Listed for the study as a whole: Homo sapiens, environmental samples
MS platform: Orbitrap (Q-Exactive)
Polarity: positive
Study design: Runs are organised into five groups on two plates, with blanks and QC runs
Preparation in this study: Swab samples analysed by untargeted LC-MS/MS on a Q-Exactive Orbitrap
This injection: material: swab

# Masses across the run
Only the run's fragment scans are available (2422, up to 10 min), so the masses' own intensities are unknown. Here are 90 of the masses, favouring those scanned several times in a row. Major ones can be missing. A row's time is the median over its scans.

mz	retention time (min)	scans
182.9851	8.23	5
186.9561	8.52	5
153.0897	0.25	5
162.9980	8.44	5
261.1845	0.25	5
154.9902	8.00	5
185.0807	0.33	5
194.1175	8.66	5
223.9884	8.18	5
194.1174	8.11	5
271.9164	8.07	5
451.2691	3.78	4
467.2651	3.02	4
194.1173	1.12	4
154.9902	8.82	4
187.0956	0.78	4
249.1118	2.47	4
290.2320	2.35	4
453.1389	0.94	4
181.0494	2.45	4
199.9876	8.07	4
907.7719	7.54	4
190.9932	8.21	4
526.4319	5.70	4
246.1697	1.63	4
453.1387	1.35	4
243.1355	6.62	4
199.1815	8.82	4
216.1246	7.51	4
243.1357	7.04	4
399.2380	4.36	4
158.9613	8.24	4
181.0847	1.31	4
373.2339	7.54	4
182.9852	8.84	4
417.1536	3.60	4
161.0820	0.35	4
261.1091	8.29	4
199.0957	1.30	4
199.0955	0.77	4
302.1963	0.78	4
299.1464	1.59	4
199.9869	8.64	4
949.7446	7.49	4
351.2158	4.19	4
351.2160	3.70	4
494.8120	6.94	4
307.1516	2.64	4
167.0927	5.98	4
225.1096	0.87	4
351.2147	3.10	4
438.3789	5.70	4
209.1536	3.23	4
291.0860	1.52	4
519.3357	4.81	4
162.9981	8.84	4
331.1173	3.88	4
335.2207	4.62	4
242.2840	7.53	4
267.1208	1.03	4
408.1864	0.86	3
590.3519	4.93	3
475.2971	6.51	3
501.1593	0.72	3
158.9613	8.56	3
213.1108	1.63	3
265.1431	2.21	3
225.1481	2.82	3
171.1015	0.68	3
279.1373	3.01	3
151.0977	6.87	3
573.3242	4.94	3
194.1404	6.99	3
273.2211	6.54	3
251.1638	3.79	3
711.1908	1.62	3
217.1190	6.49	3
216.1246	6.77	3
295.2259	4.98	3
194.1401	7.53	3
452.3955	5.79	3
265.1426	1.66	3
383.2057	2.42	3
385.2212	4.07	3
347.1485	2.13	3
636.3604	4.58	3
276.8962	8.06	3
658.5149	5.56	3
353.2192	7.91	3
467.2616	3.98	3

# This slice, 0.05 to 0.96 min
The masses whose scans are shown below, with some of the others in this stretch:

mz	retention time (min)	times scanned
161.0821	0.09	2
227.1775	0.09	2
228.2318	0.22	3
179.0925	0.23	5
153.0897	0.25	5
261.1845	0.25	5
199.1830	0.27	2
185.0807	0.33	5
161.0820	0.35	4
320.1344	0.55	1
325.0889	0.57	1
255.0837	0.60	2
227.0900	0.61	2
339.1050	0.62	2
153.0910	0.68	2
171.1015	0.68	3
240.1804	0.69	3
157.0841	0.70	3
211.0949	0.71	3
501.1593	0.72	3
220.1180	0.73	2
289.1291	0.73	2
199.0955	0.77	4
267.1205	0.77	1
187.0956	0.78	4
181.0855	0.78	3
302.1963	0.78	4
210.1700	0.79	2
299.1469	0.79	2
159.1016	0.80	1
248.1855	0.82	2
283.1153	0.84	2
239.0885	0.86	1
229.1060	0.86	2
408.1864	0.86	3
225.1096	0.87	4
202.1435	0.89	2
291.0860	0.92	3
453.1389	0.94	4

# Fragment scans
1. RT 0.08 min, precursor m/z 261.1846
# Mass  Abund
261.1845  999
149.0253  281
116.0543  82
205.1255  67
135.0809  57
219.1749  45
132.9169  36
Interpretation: Losses from the precursor: C2H2O to 219.1749. Ion formula probably C17H25O2+. A better scan would help confirm this.

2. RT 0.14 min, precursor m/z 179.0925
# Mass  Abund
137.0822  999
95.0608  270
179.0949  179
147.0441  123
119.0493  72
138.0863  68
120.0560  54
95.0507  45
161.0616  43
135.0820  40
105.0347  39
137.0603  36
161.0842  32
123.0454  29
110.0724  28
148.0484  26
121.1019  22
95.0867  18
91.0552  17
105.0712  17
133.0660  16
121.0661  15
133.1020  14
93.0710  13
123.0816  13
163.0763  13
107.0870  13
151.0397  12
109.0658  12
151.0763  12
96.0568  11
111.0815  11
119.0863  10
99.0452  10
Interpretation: Losses from the precursor: C2H2O to 137.0822. Ion formula probably C8H11N4O+. A better scan would help confirm this.

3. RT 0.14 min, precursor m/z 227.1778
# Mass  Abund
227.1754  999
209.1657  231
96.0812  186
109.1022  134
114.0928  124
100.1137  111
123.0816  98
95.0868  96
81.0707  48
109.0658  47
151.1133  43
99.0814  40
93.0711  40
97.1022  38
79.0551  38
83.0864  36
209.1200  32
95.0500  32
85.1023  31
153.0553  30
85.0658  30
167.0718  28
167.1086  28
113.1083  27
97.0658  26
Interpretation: Ion formula probably C12H23N2O2+.

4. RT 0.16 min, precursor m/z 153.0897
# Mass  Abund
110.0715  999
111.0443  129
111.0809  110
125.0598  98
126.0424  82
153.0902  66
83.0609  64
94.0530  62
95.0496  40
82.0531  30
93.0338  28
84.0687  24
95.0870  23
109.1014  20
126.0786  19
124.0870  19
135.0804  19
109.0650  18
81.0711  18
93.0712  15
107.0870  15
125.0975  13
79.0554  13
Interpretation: Likely formula C9H12O2 ([M+H]+, ion C9H13O2+).

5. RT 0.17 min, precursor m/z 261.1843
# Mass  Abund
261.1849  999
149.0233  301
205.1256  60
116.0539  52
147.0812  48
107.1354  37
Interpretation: Ion formula probably C17H25O2+. A better scan would help confirm this.

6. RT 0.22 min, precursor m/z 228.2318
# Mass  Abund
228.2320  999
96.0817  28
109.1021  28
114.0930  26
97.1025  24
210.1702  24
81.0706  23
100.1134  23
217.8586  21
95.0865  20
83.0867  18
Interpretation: Ion formula C14H30NO+; adduct and structure open.

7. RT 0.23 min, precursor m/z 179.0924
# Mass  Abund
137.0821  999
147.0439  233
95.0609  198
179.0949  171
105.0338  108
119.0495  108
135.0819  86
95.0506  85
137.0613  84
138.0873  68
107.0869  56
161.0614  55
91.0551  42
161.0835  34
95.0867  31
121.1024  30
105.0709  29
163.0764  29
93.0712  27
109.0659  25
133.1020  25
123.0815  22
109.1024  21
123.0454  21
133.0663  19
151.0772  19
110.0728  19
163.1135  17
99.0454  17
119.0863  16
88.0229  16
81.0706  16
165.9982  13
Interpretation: Losses from the precursor: C2H2O to 137.0821. Ion formula probably C8H11N4O+. A better scan would help confirm this.

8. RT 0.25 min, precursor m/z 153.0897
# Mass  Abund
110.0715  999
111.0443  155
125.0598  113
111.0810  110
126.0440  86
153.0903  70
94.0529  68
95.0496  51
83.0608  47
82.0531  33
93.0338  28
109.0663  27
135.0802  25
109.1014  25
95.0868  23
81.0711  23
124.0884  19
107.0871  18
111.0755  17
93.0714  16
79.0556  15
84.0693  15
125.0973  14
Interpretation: Losses from the precursor: C2H4 to 125.0598, C3H6 to 111.0443. Likely formula C9H12O2 ([M+H]+, ion C9H13O2+).

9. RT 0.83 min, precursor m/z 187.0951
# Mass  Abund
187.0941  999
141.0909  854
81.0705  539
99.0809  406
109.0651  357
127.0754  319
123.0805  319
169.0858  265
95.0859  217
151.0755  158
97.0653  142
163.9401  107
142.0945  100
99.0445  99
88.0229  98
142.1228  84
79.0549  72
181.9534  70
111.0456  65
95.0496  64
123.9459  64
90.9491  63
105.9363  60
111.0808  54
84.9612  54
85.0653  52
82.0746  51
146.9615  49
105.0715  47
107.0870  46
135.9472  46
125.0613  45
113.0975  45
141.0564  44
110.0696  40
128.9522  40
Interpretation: Losses from the precursor: H2O to 169.0858, 2 H2O to 151.0755, CH2O2 to 141.0909, C2H4O2 to 127.0754. By mass alone: 141.0909 C8H13O2+, 127.0754 C7H11O2+, 109.0651 C7H9O+, 99.0809 C6H11O+, 81.0705 C6H9+.

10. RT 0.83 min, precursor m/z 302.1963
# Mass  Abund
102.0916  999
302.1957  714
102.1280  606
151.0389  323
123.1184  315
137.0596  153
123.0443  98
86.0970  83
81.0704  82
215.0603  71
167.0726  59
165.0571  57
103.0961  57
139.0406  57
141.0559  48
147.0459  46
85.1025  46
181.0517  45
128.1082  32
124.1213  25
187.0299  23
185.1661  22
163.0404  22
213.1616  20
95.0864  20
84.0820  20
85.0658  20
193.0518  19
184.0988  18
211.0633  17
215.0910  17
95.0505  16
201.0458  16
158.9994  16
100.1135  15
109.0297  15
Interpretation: [M+H]+ of C15H27NO5; best candidate, uncertain: CC1(C)CC(OC(=O)CCC(=O)O)CC(C)(C)N1CCO.
Chance of each structure for C15H27NO5 [M+H]+: CC1(C)CC(OC(=O)CCC(=O)O)CC(C)(C)N1CCO (0.68) | other (0.32)

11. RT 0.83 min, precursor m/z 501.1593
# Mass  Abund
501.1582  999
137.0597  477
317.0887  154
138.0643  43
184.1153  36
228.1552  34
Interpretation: Likely formula C20H30O13 ([M+Na]+, ion C20H30NaO13+). A better scan would help confirm this.
Chance of each structure for C20H30O13 [M+Na]+: Kelampayoside A, COc1cc(OC2OC(COC3OCC(O)(CO)C3O)C(O)C(O)C2O)cc(OC)c1OC (0.11) | COc1cc(OC2OC(COC3OCC(O)C(O)C3O)C(O)C(O)C2O)cc(OC)c1OC (0.03) | other (0.86)

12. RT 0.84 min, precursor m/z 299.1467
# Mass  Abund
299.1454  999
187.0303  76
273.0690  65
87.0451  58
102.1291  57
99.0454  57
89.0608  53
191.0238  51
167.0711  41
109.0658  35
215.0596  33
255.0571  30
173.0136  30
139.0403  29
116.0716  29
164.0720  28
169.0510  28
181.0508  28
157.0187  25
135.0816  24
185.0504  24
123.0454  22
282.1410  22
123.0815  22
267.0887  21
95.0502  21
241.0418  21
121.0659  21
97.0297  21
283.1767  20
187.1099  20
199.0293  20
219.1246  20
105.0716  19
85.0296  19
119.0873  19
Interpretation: Ion formula probably C13H24NaO6+. A better scan would help confirm this.

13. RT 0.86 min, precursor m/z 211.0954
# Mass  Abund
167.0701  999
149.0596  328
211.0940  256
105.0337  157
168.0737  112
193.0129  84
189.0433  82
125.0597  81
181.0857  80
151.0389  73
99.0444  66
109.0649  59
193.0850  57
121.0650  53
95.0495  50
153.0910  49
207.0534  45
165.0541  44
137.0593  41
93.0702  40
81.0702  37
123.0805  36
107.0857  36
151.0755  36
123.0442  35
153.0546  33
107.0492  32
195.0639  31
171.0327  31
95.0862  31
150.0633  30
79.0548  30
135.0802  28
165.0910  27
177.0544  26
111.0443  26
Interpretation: Ion formula probably C11H15O4+. A better scan would help confirm this.

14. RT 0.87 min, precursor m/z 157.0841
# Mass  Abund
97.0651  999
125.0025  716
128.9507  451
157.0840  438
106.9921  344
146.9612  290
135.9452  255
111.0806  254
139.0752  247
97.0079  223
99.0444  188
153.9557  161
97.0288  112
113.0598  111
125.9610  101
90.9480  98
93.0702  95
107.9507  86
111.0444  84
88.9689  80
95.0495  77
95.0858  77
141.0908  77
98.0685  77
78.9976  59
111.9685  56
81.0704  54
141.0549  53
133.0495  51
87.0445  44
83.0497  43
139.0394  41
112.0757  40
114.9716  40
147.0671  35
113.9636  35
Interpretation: Ion formula probably C6H14NaO3+. This spectrum alone may not be enough to confirm it. Some main peaks are unassigned, so the spectrum may be mixed.

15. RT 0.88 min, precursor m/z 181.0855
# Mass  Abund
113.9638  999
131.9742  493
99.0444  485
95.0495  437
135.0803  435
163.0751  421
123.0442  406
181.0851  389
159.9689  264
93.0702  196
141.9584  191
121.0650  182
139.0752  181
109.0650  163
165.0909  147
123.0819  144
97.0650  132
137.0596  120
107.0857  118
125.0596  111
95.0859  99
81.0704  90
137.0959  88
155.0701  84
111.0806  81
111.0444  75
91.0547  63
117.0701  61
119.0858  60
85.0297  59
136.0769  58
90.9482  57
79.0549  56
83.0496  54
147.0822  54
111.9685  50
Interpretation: Losses from the precursor: H2O to 163.0751, C2H2O to 139.0752, C2H4O2 to 121.0650, C2H2O3 to 107.0857. Fragments: 163.0751 C10H11O2+, 123.0442 C7H7O2+, 121.0650 C8H9O+, 99.0444 C5H7O2+, 95.0495 C6H7O+, 93.0702 C7H9+. Ion formula probably C10H13O3+.

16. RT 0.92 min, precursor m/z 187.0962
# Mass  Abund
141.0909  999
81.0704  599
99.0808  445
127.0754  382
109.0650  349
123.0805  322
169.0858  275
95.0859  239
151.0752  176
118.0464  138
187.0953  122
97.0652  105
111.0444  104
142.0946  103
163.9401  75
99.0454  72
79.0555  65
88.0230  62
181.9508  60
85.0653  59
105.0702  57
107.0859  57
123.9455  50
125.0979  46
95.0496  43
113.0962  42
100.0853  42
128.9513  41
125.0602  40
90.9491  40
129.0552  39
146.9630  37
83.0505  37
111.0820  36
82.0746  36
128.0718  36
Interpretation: Ion formula C9H15O4+; adduct and structure open.

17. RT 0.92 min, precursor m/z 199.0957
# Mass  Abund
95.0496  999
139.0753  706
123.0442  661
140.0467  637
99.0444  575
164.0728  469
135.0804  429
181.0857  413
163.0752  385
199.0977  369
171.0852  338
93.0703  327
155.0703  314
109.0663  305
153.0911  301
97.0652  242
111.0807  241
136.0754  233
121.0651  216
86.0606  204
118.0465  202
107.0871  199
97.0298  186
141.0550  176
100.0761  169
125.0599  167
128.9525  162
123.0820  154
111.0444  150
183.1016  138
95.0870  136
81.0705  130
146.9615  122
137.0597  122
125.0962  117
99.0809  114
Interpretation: Losses from the precursor: H2O to 181.0857, 2 H2O to 163.0752, C2H4O2 to 139.0753. Likely formula C10H14O4 ([M+H]+, ion C10H15O4+).

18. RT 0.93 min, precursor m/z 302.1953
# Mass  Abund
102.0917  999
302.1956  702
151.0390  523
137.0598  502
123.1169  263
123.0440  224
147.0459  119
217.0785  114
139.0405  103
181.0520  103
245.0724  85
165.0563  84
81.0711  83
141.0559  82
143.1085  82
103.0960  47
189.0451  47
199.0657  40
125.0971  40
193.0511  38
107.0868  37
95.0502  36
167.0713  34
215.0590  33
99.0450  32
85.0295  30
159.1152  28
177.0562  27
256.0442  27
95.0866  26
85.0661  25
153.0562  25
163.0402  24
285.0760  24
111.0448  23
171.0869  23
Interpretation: [M+H]+ of C15H27NO5; best candidate, uncertain: CC1(C)CC(OC(=O)CCC(=O)O)CC(C)(C)N1CCO. A better scan would help confirm this.
Chance of each structure for C15H27NO5 [M+H]+: CC1(C)CC(OC(=O)CCC(=O)O)CC(C)(C)N1CCO (0.52) | CC1(C)CC(O)CC(C)(C)N1CCOC(=O)CCC(=O)O (0.04) | CCON1C(C)(C)CC(OC(=O)CCC(=O)O)CC1(C)C (0.03) | CC(O)N1C(C)(C)CC(OC(=O)CCC(=O)O)CC1(C)C (0.03) | other (0.38)

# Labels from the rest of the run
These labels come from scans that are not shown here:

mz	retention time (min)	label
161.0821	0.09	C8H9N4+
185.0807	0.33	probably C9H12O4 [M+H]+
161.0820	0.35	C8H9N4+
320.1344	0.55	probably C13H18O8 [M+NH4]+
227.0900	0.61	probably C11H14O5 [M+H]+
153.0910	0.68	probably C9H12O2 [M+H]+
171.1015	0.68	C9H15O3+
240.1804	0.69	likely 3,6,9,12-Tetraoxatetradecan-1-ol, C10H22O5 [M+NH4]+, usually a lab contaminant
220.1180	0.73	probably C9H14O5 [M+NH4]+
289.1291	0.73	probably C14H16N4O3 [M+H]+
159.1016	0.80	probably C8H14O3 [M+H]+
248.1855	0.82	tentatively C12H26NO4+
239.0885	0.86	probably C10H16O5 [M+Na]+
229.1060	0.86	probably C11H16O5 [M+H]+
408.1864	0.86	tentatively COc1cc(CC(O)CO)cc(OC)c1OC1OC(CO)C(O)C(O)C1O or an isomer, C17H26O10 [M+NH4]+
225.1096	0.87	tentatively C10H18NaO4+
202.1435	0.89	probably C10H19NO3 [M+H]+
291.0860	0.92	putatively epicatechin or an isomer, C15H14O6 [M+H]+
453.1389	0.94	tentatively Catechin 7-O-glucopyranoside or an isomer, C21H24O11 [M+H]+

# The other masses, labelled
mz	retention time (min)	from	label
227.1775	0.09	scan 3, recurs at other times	tentatively C12H23N2O2+ (perhaps background, or a peak's tail)
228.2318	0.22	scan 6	probably C14H30NO+
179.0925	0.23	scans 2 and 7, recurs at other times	tentatively C8H11N4O+ (perhaps background, or a peak's tail)
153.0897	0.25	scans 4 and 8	probably C9H12O2 [M+H]+
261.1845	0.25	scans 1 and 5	tentatively C17H25O2+
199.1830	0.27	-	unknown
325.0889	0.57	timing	probably [M+Na]+ of the molecule that gives 320.1344 (C13H18O8)
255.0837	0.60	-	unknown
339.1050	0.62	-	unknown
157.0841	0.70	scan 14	tentatively C6H14NaO3+ (the spectrum may be mixed)
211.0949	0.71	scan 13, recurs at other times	tentatively C11H15O4+ (perhaps background, or a peak's tail)
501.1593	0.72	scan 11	probably C20H30O13 [M+Na]+
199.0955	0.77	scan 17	probably C10H14O4 [M+H]+
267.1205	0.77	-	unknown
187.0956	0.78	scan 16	C9H15O4+
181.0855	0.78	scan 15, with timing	probably [M+H-H2O]+ of the molecule that gives 199.0955 (C10H14O4)
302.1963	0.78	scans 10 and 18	tentatively CC1(C)CC(OC(=O)CCC(=O)O)CC(C)(C)N1CCO, C15H27NO5 [M+H]+, usually a lab contaminant
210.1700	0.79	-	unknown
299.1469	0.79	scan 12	tentatively C13H24NaO6+
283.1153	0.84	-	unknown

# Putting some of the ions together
- At 0.55 min, 2 masses probably come from one molecule, C13H18O8: 320.1344 [M+NH4]+ and 325.0889 [M+Na]+.
- At 0.77 min, 2 masses probably come from one molecule, C10H14O4: 199.0955 [M+H]+ and 181.0855 [M+H-H2O]+.